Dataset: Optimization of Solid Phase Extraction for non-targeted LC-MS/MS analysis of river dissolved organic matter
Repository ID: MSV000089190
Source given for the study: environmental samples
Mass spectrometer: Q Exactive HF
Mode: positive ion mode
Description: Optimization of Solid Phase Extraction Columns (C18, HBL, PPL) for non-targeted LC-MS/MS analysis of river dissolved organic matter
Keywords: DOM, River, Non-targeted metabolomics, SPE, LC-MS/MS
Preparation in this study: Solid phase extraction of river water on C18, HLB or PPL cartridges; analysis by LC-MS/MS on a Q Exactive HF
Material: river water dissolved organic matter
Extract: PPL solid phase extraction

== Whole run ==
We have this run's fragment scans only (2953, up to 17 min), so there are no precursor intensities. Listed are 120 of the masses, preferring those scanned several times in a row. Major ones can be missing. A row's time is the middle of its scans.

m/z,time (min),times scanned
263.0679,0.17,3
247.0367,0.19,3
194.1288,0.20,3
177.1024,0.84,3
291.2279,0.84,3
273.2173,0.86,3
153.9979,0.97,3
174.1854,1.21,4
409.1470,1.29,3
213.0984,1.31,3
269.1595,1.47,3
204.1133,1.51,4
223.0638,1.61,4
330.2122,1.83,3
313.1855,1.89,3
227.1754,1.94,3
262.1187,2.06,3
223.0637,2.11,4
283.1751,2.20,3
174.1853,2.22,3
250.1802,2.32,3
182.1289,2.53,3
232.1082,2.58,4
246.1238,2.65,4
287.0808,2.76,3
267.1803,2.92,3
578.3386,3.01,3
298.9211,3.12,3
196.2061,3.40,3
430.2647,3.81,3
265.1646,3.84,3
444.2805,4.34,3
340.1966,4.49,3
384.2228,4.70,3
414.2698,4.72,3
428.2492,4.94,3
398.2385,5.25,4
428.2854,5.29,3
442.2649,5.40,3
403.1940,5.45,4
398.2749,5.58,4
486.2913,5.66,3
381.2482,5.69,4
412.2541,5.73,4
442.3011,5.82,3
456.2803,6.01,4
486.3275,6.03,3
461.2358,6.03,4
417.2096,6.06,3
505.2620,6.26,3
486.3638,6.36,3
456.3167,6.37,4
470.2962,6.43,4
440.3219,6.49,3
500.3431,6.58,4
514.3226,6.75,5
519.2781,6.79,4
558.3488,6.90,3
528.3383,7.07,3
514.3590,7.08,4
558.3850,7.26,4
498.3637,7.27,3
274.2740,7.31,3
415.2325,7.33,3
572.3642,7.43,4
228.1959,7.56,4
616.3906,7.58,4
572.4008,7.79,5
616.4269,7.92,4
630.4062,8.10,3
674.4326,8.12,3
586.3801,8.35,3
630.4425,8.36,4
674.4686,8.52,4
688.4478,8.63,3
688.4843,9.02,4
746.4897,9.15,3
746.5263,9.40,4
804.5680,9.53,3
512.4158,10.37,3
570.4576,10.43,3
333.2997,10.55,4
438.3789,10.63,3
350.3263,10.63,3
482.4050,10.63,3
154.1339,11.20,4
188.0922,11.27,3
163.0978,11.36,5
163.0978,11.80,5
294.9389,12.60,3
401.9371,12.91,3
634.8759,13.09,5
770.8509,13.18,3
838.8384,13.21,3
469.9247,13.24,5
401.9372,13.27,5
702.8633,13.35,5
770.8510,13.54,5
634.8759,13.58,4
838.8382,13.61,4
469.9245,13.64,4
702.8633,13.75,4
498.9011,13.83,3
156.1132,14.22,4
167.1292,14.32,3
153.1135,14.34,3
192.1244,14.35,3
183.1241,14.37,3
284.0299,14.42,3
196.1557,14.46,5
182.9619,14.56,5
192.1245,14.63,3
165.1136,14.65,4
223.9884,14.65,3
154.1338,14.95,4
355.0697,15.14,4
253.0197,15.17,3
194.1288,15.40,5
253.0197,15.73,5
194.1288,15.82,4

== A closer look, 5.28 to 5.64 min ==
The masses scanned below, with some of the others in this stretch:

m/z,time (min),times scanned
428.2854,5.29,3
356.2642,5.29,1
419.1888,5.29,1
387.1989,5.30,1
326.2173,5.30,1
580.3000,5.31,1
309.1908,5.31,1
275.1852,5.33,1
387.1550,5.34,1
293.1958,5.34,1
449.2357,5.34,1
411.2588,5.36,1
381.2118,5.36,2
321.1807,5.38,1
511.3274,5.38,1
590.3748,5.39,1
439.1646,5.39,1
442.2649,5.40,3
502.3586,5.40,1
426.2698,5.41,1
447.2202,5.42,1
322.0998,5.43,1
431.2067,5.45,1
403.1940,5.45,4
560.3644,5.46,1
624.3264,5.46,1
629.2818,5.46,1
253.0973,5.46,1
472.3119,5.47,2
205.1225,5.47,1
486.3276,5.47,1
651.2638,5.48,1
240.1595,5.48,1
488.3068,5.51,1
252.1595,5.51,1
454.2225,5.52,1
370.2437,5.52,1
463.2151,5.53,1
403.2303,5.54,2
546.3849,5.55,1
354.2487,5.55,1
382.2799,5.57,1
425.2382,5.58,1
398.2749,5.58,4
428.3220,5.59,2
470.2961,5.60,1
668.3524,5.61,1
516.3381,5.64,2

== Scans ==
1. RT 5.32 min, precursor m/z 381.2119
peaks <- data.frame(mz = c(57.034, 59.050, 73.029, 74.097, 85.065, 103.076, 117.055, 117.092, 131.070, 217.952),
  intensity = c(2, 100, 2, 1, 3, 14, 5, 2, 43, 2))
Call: C17H33O9+; most likely C17H32O9 as [M+H]+. No structure assigned. Another ion of the same compound would help confirm this. (p = 0.78).
Peak assignments:
- 131.070 C6H11O3+
- 117.055 C5H9O3+
- 103.076 C5H11O2+
- 59.050 C3H7O+

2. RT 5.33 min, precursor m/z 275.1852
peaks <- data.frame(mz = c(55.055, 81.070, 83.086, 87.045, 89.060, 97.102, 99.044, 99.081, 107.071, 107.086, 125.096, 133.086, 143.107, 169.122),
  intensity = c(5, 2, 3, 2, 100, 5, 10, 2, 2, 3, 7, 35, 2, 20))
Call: Ion formula C14H27O5+; adduct and structure open. (p = 1.00).
Structure candidates for C14H28O6 [M+H-H2O]+, most likely first:
- 0.09 O=C(CCCCCCCO)OCCOCCOCCO (in silico)
- 0.04 CCCCCC(O)CC(=O)OCCOCCOCCO (in silico)
- 0.87 none of these
Peak assignments:
- 169.122 C10H17O2+
- 133.086 C6H13O3+
- 125.096 C8H13O+
- 99.044 C5H7O2+
- 97.102 C7H13+
- 89.060 C4H9O2+
- 55.055 C4H7+

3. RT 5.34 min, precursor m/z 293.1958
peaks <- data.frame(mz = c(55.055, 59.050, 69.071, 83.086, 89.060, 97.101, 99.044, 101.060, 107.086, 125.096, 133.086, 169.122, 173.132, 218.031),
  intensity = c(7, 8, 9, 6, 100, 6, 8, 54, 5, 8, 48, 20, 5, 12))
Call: C14H29O6+; most likely C14H28O6 as [M+H]+. No structure assigned. (p = 0.97).
Peak assignments:
- 173.132 C13H17+
- 133.086 C6H13O3+
- 125.096 C8H13O+
- 107.086 C8H11+
- 101.060 C5H9O2+
- 99.044 C5H7O2+
- 97.101 C7H13+
- 89.060 C4H9O2+
- 83.086 C6H11+
- 69.071 C5H9+
- 59.050 C3H7O+
- 55.055 C4H7+

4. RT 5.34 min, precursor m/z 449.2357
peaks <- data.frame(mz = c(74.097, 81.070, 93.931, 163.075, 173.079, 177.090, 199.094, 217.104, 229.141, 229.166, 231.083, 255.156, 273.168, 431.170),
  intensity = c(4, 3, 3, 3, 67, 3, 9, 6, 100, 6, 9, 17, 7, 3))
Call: C19H38NaO10+; most likely C19H38O10 as [M+Na]+. No structure assigned. Another ion of the same compound would help confirm this. (p = 0.82).
Peak assignments:
- 273.168 C12H26NaO5+
- 255.156 C12H24NaO4+
- 229.141 C10H22NaO4+
- 217.104 C8H18NaO5+
- 199.094 C8H16NaO4+
- 173.079 C6H14NaO4+

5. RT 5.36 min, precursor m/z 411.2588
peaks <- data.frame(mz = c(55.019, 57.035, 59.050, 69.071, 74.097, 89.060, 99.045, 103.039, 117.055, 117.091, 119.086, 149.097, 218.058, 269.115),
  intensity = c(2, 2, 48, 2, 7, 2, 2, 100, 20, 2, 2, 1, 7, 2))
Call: Ion formula C19H39O9+; adduct and structure open. Another ion of the same compound would help confirm this. (p = 0.93).
Peak assignments:
- 117.055 C5H9O3+
- 103.039 C4H7O3+
- 59.050 C3H7O+

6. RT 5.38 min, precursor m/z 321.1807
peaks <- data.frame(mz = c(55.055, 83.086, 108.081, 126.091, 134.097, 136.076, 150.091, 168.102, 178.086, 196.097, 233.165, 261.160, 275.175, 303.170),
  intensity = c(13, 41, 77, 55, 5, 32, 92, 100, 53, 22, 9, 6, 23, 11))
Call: C17H25N2O4+; most likely C17H24N2O4 as [M+H]+. No structure assigned. (p = 0.92).
Peak assignments:
- 303.170 C17H23N2O3+ loss of H2O
- 275.175 C16H23N2O2+ loss of CH2O2
- 261.160 C15H21N2O2+ loss of C2H4O2
- 233.165 C14H21N2O+ loss of C3H4O3
- 196.097 C10H14NO3+
- 178.086 C10H12NO2+
- 168.102 C9H14NO2+
- 150.091 C9H12NO+
- 136.076 C8H10NO+
- 134.097 C9H12N+
- 126.091 C7H12NO+
- 108.081 C7H10N+
- 83.086 C6H11+
- 55.055 C4H7+

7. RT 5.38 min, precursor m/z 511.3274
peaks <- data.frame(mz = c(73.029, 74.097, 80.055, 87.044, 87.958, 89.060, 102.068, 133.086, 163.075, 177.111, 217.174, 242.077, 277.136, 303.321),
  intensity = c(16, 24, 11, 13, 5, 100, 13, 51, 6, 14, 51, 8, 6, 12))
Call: Fragments with one fitting formula: 133.086 C6H13O3+, 89.060 C4H9O2+, 87.044 C4H7O2+, 74.097 C4H12N+, 73.029 C3H5O2+. Possible markers: 133.086 (polyethylene glycol unit), 89.060 (polyethylene glycol unit).

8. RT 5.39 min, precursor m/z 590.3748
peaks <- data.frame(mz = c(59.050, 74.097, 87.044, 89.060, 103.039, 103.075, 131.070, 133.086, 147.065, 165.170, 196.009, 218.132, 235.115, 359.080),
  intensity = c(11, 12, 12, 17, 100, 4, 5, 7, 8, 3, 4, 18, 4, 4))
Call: [M+NH4]+ of C26H52O13; best candidate, uncertain: CCCCOCCOCCOCCOCCOCCOCCOCCOCCOCCOCCOCC(=O)O. (p = 0.62).
Structure candidates for C26H52O13 [M+NH4]+, most likely first:
- 0.62 CCCCOCCOCCOCCOCCOCCOCCOCCOCCOCCOCCOCC(=O)O
- 0.38 none of these
Peak assignments:
- 196.009 C4H6NO8+
- 147.065 C6H11O4+
- 133.086 C6H13O3+
- 131.070 C6H11O3+
- 103.075 C5H11O2+
- 103.039 C4H7O3+
- 89.060 C4H9O2+
- 87.044 C4H7O2+
- 59.050 C3H7O+

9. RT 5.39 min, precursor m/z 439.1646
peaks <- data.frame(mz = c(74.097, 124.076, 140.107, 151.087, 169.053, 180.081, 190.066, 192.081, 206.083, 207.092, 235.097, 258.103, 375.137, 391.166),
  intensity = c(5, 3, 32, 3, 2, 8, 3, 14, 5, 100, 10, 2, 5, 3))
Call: C22H24ClN6O2+; most likely C22H23ClN6O2 as [M+H]+. No structure assigned. (p = 0.74).
Structure candidates for C22H23ClN6O2 [M+H]+, most likely first:
- 0.18 CC(O)CCc1nc(Cl)c(CO)n1Cc1ccc(-c2ccccc2-c2nn[nH]n2)cc1
- 0.05 CCCC(O)c1nc(Cl)c(CO)n1Cc1ccc(-c2ccccc2-c2nn[nH]n2)cc1
- 0.77 none of these
Peak assignments:
- 207.092 C14H11N2+
- 192.081 C14H10N+
- 180.081 C13H10N+
- 140.107 C8H14NO+
- 74.097 C4H12N+

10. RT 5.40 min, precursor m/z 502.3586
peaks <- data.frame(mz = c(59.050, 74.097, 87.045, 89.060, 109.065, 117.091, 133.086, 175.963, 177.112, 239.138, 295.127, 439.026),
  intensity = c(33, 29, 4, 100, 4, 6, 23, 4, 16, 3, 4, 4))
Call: Tentative composition C23H52NO10+. (p = 0.68).
Peak assignments:
- 177.112 C8H17O4+
- 133.086 C6H13O3+
- 117.091 C6H13O2+
- 89.060 C4H9O2+
- 87.045 C4H7O2+
- 59.050 C3H7O+

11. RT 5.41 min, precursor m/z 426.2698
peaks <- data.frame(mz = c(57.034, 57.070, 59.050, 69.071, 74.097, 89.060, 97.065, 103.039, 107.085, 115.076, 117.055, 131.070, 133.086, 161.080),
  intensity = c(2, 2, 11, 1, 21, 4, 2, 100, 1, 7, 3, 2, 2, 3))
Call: Tentative composition C19H40NO9+. (p = 0.58).
Peak assignments:
- 115.076 C6H11O2+
- 103.039 C4H7O3+
- 89.060 C4H9O2+
- 59.050 C3H7O+

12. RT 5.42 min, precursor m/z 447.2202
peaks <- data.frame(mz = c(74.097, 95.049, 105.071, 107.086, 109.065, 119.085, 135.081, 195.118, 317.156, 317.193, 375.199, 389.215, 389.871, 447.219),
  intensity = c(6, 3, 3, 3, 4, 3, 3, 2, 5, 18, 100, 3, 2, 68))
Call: C19H36NaO10+; most likely C19H36O10 as [M+Na]+. No structure assigned. (p = 0.94). Likely class: Carboxylic acids and derivatives.
Structure candidates for C19H36O10 [M+Na]+, most likely first:
- 0.28 C=COCCOCCOCCOCCOCCOCCOCCOCCC(=O)O
- 0.72 none of these
Peak assignments:
- 447.219 C19H36NaO10+ precursor
- 375.199 C16H32NaO8+ loss of C3H4O2
- 317.193 C14H30NaO6+

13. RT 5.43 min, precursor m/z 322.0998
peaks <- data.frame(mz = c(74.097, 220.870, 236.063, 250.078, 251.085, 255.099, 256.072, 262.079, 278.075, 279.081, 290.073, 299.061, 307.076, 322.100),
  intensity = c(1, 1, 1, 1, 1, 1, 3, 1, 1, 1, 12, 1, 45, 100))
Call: C15H14F2N3O3+; most likely C15H13F2N3O3 as [M+H]+. No structure assigned. (p = 0.90).
Peak assignments:
- 322.100 C15H14F2N3O3+ precursor
- 307.076 C14H11F2N3O3+•
- 290.073 C14H10F2N3O2+ loss of CH4O
- 256.072 C13H10N3O3+ loss of C2H4F2

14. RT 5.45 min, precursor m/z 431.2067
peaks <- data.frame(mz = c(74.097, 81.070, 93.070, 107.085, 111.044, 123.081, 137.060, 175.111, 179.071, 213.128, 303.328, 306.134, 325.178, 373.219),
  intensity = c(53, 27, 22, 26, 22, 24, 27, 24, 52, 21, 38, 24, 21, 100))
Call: Tentative composition C24H31O7+. (p = 0.77).
Peak assignments:
- 213.128 C15H17O+
- 179.071 C10H11O3+
- 137.060 C8H9O2+
- 123.081 C8H11O+
- 111.044 C6H7O2+
- 107.085 C8H11+
- 93.070 C7H9+
- 81.070 C6H9+

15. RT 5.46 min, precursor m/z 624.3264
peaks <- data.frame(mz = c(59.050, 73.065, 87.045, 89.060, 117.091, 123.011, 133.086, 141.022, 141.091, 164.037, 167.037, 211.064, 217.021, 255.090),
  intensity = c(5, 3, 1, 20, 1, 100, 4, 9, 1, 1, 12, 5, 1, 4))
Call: C25H54NO14S+; most likely C25H50O14S as [M+NH4]+. No structure assigned. (p = 0.80).
Structure candidates for C25H50O14S [M+NH4]+, most likely first:
- 0.15 CC(C)(C)OC(=O)COCCOCCOCCOCCOCCOCCOCCOCCOCCOS(C)(=O)=O (in silico)
- 0.85 none of these
Peak assignments:
- 211.064 C7H15O5S+
- 167.037 C5H11O4S+
- 141.022 C3H9O4S+
- 123.011 C3H7O3S+
- 89.060 C4H9O2+
- 59.050 C3H7O+

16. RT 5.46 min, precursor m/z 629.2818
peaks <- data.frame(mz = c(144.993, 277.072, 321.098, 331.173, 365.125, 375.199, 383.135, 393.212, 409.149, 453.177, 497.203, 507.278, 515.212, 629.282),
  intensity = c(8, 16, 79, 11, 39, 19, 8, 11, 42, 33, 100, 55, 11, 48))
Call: Appears at about the same time as scan 15, and the two masses fit one molecule, C25H50O14S, as [M+NH4]+ there and [M+Na]+ here. The ion is then C25H50NaO14S+.
Peak assignments:
- 629.282 C25H50NaO14S+ precursor
- 507.278 C22H44NaO11+
- 497.203 C19H38NaO11S+
- 453.177 C17H34NaO10S+
- 393.212 C18H33O9+
- 383.135 C13H28NaO9S+
- 375.199 C16H32NaO8+
- 365.125 C13H26NaO8S+
- 144.993 C3H6NaO3S+

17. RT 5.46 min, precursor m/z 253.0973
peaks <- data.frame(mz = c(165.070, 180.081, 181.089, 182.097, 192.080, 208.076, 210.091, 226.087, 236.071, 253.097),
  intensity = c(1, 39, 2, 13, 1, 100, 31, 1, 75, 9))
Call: C15H13N2O2+; most likely C15H12N2O2 as [M+H]+. No structure assigned. (p = 1.00). Likely class: Benzazepines.
Peak assignments:
- 253.097 C15H13N2O2+ precursor
- 236.071 C15H10NO2+ loss of NH3
- 210.091 C14H12NO+ loss of HNCO
- 208.076 C14H10NO+ loss of CH3NO
- 182.097 C13H12N+ loss of C2HNO2
- 180.081 C13H10N+ loss of C2H3NO2

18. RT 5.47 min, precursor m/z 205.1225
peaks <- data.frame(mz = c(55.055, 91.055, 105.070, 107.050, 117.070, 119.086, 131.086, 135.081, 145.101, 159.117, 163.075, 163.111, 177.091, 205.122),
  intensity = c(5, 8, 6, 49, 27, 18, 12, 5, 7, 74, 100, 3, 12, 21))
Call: Ion formula C13H17O2+; adduct and structure open. (p = 1.00). Likely class: Phenylpropanoic acids.
Peak assignments:
- 205.122 C13H17O2+ precursor
- 177.091 C11H13O2+ loss of C2H4
- 163.075 C10H11O2+ loss of C3H6
- 159.117 C12H15+ loss of CH2O2
- 145.101 C11H13+ loss of C2H4O2
- 135.081 C9H11O+ loss of C4H6O
- 131.086 C10H11+ loss of C3H6O2
- 119.086 C9H11+ loss of C4H6O2
- 117.070 C9H9+ loss of C4H8O2
- 107.050 C7H7O+ loss of C6H10O
- 105.070 C8H9+
- 91.055 C7H7+
- 55.055 C4H7+

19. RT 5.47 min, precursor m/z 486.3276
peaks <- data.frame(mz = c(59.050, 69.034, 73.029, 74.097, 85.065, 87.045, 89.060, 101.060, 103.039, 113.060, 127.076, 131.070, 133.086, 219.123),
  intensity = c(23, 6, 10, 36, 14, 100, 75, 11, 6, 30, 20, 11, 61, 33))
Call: Tentative composition C22H48NO10+. The call may need more than this one scan. (p = 0.71).
Peak assignments:
- 219.123 C10H19O5+
- 133.086 C6H13O3+
- 131.070 C6H11O3+
- 127.076 C7H11O2+
- 113.060 C6H9O2+
- 103.039 C4H7O3+
- 101.060 C5H9O2+
- 89.060 C4H9O2+
- 87.045 C4H7O2+
- 85.065 C5H9O+
- 73.029 C3H5O2+
- 69.034 C4H5O+
- 59.050 C3H7O+

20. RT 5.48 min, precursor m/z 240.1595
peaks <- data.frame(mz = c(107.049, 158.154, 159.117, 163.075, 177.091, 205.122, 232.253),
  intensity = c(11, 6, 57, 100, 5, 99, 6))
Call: Likely 2-Hydroxyibuprofen, CC(C(=O)O)c1ccc(CC(C)(C)O)cc1 (C13H18O3, [M+NH4]+). (p = 0.80). Likely class: Phenylpropanoic acids.
Structure candidates for C13H18O3 [M+NH4]+, most likely first:
- 0.80 2-Hydroxyibuprofen, CC(C(=O)O)c1ccc(CC(C)(C)O)cc1
- 0.20 none of these
Peak assignments:
- 205.122 C13H17O2+ loss of H2O + NH3
- 177.091 C11H13O2+
- 163.075 C10H11O2+
- 159.117 C12H15+
- 158.154 C9H20NO+ loss of C4H2O2
- 107.049 C7H7O+

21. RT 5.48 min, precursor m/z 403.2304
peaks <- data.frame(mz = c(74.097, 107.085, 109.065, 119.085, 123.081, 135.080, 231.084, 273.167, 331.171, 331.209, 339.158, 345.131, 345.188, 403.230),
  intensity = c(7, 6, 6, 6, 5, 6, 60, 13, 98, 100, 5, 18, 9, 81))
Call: Tentative composition C18H36NaO8+. (p = 0.62).
Peak assignments:
- 403.230 C18H36NaO8+ precursor
- 345.188 C15H30NaO7+ loss of C3H6O
- 331.209 C15H32NaO6+ loss of C3H4O2
- 273.167 C12H26NaO5+
- 231.084 C8H16NaO6+
- 135.080 C9H11O+
- 123.081 C8H11O+
- 119.085 C9H11+
- 109.065 C7H9O+
- 107.085 C8H11+

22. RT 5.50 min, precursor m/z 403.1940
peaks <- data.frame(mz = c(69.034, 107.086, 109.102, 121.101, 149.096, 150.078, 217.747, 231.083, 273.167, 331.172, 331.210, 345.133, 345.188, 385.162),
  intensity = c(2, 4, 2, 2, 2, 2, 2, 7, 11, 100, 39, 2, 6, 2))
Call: C17H32NaO9+; most likely C17H32O9 as [M+Na]+. No structure assigned.

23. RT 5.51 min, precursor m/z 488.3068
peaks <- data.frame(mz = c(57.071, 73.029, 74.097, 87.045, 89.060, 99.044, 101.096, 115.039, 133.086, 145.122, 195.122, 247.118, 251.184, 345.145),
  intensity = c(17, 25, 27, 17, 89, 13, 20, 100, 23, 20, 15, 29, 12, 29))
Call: Ion formula C21H46NO11+; adduct and structure open. (p = 0.96).
Peak assignments:
- 247.118 C11H19O6+
- 195.122 C8H19O5+
- 145.122 C8H17O2+
- 133.086 C6H13O3+
- 115.039 C5H7O3+
- 101.096 C6H13O+
- 99.044 C5H7O2+
- 89.060 C4H9O2+
- 87.045 C4H7O2+
- 73.029 C3H5O2+
- 57.071 C4H9+

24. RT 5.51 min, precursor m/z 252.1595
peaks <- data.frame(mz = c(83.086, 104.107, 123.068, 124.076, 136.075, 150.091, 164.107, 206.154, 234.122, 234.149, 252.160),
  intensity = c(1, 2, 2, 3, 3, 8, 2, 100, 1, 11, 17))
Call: C14H22NO3+; most likely C14H21NO3 as [M+H]+. No structure assigned. (p = 0.98).
Structure candidates for C14H21NO3 [M+H]+, most likely first:
- 0.15 2-(4-methoxyanilino)heptanoic acid, CCCCCC(Nc1ccc(OC)cc1)C(=O)O
- 0.03 2-(4-methoxyanilino)-3-methylhexanoic acid, CCCC(C)C(Nc1ccc(OC)cc1)C(=O)O
- 0.82 none of these
Peak assignments:
- 252.160 C14H22NO3+ precursor
- 234.149 C14H20NO2+ loss of H2O
- 206.154 C13H20NO+ loss of CH2O2
- 150.091 C9H12NO+

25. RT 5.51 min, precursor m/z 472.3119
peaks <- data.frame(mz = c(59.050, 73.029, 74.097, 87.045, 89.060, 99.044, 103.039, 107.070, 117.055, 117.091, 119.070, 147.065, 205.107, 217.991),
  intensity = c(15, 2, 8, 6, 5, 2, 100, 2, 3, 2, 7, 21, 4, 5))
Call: C21H46NO10+; most likely C21H42O10 as [M+NH4]+. No structure assigned. (p = 0.98). Likely class: Carboxylic acids and derivatives.
Peak assignments:
- 147.065 C6H11O4+
- 119.070 C5H11O3+
- 103.039 C4H7O3+
- 89.060 C4H9O2+
- 87.045 C4H7O2+
- 59.050 C3H7O+

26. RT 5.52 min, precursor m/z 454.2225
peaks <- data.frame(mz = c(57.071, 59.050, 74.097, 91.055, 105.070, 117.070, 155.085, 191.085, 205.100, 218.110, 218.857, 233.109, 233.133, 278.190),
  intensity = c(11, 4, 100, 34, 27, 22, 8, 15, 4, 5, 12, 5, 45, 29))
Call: [M+H]+ of C26H31NO6; best candidate, uncertain: C[N+](C)(CCC=C1c2ccccc2CCc2ccccc21)C1OC(C(=O)[O-])C(O)C(O)C1O. (p = 0.67).
Structure candidates for C26H31NO6 [M+H]+, most likely first:
- 0.67 C[N+](C)(CCC=C1c2ccccc2CCc2ccccc21)C1OC(C(=O)[O-])C(O)C(O)C1O
- 0.33 none of these
Peak assignments:
- 278.190 C20H24N+
- 233.133 C18H17+
- 155.085 C12H11+
- 117.070 C9H9+
- 105.070 C8H9+
- 91.055 C7H7+
- 74.097 C4H12N+
- 59.050 C3H7O+
- 57.071 C4H9+

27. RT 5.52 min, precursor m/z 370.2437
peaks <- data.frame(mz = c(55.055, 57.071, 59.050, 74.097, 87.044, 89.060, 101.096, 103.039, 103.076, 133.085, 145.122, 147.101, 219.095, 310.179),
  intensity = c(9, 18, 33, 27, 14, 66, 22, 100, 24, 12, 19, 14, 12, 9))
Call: Ion formula C16H36NO8+; adduct and structure open. (p = 1.00).
Peak assignments:
- 147.101 C7H15O3+
- 145.122 C8H17O2+
- 133.085 C6H13O3+
- 103.076 C5H11O2+
- 103.039 C4H7O3+
- 101.096 C6H13O+
- 89.060 C4H9O2+
- 87.044 C4H7O2+
- 59.050 C3H7O+
- 57.071 C4H9+
- 55.055 C4H7+

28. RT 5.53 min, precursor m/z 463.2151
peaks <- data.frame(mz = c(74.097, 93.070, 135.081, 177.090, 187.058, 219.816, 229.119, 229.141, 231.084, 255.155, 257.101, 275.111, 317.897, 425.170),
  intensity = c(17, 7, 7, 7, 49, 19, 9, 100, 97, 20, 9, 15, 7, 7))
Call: Tentative composition C19H36NaO11+. Another ion of the same compound would help confirm this. (p = 0.52).
Peak assignments:
- 275.111 C10H20NaO7+
- 257.101 C10H18NaO6+
- 231.084 C8H16NaO6+
- 229.141 C10H22NaO4+
- 187.058 C6H12NaO5+
- 177.090 C11H13O2+
- 135.081 C9H11O+
- 93.070 C7H9+

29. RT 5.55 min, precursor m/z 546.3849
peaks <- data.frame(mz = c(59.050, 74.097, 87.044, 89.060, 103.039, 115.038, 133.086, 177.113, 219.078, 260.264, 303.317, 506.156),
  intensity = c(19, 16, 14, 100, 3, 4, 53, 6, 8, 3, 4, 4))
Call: C25H56NO11+; most likely C25H52O11 as [M+NH4]+. No structure assigned. (p = 0.92). Likely class: Organooxygen compounds.
Structure candidates for C25H52O11 [M+NH4]+, most likely first:
- 0.11 CC(CO)OCC(C)OCC(C)OCC(C)OCC(C)OCCOCCOCCOCCOCCO (in silico)
- 0.05 CC(O)COC(C)COC(C)COC(C)COC(C)COCCOCCOCCOCCOCCO (in silico)
- 0.84 none of these
Peak assignments:
- 177.113 C8H17O4+
- 133.086 C6H13O3+
- 115.038 C5H7O3+
- 89.060 C4H9O2+
- 87.044 C4H7O2+
- 59.050 C3H7O+

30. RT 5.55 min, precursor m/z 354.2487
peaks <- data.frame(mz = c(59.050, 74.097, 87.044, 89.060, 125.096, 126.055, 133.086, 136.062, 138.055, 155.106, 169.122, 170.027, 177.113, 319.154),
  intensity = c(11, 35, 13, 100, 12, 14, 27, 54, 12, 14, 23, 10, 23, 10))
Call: Ion formula C16H36NO7+; adduct and structure open. (p = 0.94).
Peak assignments:
- 177.113 C8H17O4+
- 169.122 C10H17O2+
- 155.106 C9H15O2+
- 133.086 C6H13O3+
- 125.096 C8H13O+
- 89.060 C4H9O2+
- 87.044 C4H7O2+
- 59.050 C3H7O+

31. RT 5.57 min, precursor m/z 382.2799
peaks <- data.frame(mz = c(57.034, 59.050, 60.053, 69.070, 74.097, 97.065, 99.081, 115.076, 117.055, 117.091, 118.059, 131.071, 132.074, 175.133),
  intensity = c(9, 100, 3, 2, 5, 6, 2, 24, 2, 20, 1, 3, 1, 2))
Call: C18H40NO7+; most likely C18H36O7 as [M+NH4]+. No structure assigned. (p = 0.95). Likely class: Organooxygen compounds.
Peak assignments:
- 117.091 C6H13O2+
- 115.076 C6H11O2+
- 97.065 C6H9O+
- 59.050 C3H7O+
- 57.034 C3H5O+

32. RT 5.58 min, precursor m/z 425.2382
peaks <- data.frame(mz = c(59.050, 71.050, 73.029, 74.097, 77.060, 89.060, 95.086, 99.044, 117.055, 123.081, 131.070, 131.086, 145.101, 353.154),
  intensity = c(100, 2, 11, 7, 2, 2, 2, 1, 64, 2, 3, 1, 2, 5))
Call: Ion formula C19H37O10+; adduct and structure open. Another ion of the same compound would help confirm this. (p = 0.92).
Peak assignments:
- 117.055 C5H9O3+
- 73.029 C3H5O2+
- 59.050 C3H7O+

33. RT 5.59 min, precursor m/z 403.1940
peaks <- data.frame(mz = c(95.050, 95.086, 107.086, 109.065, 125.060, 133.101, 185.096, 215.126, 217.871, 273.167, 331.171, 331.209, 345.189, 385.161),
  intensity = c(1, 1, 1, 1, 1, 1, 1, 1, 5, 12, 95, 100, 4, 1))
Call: C17H32NaO9+; most likely C17H32O9 as [M+Na]+. No structure assigned. (p = 0.84). Likely class: Carboxylic acids and derivatives.
Structure candidates for C17H32O9 [M+Na]+, most likely first:
- 0.43 C=COCCOCCOCCOCCOCCOCCOCCC(=O)O
- 0.20 C=CCOCCOCCOCCOCCOCCOCCOCC(=O)O
- 0.37 none of these
Peak assignments:
- 345.189 C15H30NaO7+ loss of C2H2O2
- 331.209 C15H32NaO6+ loss of C2O3
- 273.167 C12H26NaO5+

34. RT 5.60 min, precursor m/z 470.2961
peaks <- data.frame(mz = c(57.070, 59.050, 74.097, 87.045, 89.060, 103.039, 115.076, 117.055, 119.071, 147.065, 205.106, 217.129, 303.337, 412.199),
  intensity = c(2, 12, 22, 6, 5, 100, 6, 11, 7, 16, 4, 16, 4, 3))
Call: Tentative composition C21H44NO10+. (p = 0.84).
Peak assignments:
- 147.065 C6H11O4+
- 119.071 C5H11O3+
- 117.055 C5H9O3+
- 115.076 C6H11O2+
- 103.039 C4H7O3+
- 89.060 C4H9O2+
- 87.045 C4H7O2+
- 59.050 C3H7O+

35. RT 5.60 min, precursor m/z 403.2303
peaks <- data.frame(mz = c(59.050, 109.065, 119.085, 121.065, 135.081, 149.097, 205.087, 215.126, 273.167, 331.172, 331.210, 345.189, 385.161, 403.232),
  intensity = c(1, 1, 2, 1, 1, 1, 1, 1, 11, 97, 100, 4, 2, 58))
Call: Tentative composition C18H36NaO8+. (p = 0.62).
Peak assignments:
- 403.232 C18H36NaO8+ precursor
- 331.210 C15H32NaO6+ loss of C3H4O2
- 273.167 C12H26NaO5+

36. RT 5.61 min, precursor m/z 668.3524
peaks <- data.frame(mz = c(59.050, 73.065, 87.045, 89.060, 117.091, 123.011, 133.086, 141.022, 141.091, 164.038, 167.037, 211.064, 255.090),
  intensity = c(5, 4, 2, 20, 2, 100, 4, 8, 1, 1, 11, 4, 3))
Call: C27H58NO15S+; most likely C27H54O15S as [M+NH4]+. No structure assigned. (p = 0.89).
Structure candidates for C27H54O15S [M+NH4]+, most likely first:
- 0.16 CC(C)(C)OC(=O)COCCOCCOCCOCCOCCOCCOCCOCCOCCOCCOS(C)(=O)=O (in silico)
- 0.03 COS(=O)(=O)CCOCCOCCOCCOCCOCCOCCOCCOCCOCCOCC(=O)OC(C)(C)C (in silico)
- 0.81 none of these
Peak assignments:
- 211.064 C7H15O5S+
- 167.037 C5H11O4S+
- 141.022 C3H9O4S+
- 133.086 C6H13O3+
- 123.011 C3H7O3S+
- 89.060 C4H9O2+
- 59.050 C3H7O+

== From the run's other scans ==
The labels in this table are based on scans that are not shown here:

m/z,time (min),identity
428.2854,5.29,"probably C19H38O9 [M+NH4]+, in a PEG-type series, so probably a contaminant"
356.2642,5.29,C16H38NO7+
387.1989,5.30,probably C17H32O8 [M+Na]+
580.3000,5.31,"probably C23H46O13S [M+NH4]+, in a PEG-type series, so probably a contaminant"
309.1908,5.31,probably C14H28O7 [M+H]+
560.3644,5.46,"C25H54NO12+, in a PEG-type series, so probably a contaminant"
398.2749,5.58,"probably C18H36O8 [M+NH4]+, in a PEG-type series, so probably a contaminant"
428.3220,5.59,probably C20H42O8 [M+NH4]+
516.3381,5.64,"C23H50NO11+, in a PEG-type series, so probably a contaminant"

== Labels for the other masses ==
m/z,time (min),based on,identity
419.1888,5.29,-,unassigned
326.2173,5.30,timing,probably [M+NH4]+ of the molecule that gives 309.1908 (C14H28O7)
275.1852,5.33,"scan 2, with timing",probably [M+H-H2O]+ of the molecule that gives 293.1958 (C14H28O6)
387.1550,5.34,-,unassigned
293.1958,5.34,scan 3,probably C14H28O6 [M+H]+
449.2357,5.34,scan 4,probably C19H38O10 [M+Na]+
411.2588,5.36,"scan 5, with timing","probably [M+H]+ of the molecule that gives 428.2854 (C19H38O9), in a PEG-type series, so probably a contaminant"
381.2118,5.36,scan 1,probably C17H32O9 [M+H]+
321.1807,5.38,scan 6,probably C17H24N2O4 [M+H]+
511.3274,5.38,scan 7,unassigned
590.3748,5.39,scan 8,"tentatively CCCCOCCOCCOCCOCCOCCOCCOCCOCCOCCOCCOCC(=O)O, C26H52O13 [M+NH4]+, usually a lab contaminant"
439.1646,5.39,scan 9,probably C22H23ClN6O2 [M+H]+
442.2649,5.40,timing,"probably [M+NH4]+ of the molecule that gives 447.2202 (C19H36O10), in a PEG-type series, so probably a contaminant"
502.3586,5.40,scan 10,"tentatively C23H52NO10+, in a PEG-type series, so probably a contaminant"
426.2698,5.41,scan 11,tentatively C19H40NO9+
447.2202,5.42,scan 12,"probably C19H36O10 [M+Na]+, in a PEG-type series, so probably a contaminant"
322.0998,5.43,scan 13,probably C15H13F2N3O3 [M+H]+
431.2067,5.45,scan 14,tentatively C24H31O7+
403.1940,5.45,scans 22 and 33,"probably C17H32O9 [M+Na]+, in a PEG-type series, so probably a contaminant"
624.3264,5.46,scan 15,"probably C25H50O14S [M+NH4]+, in a PEG-type series, so probably a contaminant"
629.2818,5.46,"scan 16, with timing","probably [M+Na]+ of the molecule that gives 624.3264 (C25H50O14S), in a PEG-type series, so probably a contaminant"
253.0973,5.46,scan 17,probably C15H12N2O2 [M+H]+
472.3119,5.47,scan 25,"probably C21H42O10 [M+NH4]+, in a PEG-type series, so probably a contaminant"
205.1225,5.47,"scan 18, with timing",probably [M+H-H2O]+ of the molecule that gives 240.1595 (likely 2-Hydroxyibuprofen)
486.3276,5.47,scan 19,"tentatively C22H48NO10+, in a PEG-type series, so probably a contaminant"
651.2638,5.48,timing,"probably [M+2Na-H]+ of the molecule that gives 624.3264 (C25H50O14S), in a PEG-type series, so probably a contaminant"
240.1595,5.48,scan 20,"likely 2-Hydroxyibuprofen, C13H18O3 [M+NH4]+"
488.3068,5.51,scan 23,C21H46NO11+
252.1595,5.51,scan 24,probably C14H21NO3 [M+H]+
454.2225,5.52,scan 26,"tentatively C[N+](C)(CCC=C1c2ccccc2CCc2ccccc21)C1OC(C(=O)[O-])C(O)C(O)C1O, C26H31NO6 [M+H]+"
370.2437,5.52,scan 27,C16H36NO8+
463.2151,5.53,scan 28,tentatively C19H36NaO11+
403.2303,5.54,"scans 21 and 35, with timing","probably [M+Na]+ of the molecule that gives 398.2749 (C18H36O8), in a PEG-type series, so probably a contaminant"
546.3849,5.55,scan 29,"probably C25H52O11 [M+NH4]+, in a PEG-type series, so probably a contaminant"
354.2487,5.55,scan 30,"C16H36NO7+, in a PEG-type series, so probably a contaminant"
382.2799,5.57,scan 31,probably C18H36O7 [M+NH4]+
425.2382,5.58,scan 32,probably C19H37O10+
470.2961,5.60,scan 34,tentatively C21H44NO10+
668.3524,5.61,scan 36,"probably C27H54O15S [M+NH4]+, in a PEG-type series, so probably a contaminant"

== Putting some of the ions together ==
- At 5.29 min, 2 masses probably come from one molecule, C19H38O9, in a PEG-type series, so probably a contaminant: 428.2854 [M+NH4]+ and 411.2588 [M+H]+.
- At 5.31 min, 2 masses probably come from one molecule, C14H28O7: 309.1908 [M+H]+ and 326.2173 [M+NH4]+.
- At 5.34 min, 2 masses probably come from one molecule, C14H28O6: 293.1958 [M+H]+ and 275.1852 [M+H-H2O]+.
- At 5.42 min, 2 masses probably come from one molecule, C19H36O10, in a PEG-type series, so probably a contaminant: 447.2202 [M+Na]+ and 442.2649 [M+NH4]+.
- At 5.46 min, 3 masses probably come from one molecule, C25H50O14S, in a PEG-type series, so probably a contaminant: 624.3264 [M+NH4]+, 629.2818 [M+Na]+ and 651.2638 [M+2Na-H]+.
- At 5.48 min, 2 masses probably come from one molecule, likely 2-Hydroxyibuprofen (C13H18O3): 240.1595 [M+NH4]+ and 205.1225 [M+H-H2O]+.
- At 5.58 min, 2 masses probably come from one molecule, C18H36O8, in a PEG-type series, so probably a contaminant: 398.2749 [M+NH4]+ and 403.2303 [M+Na]+.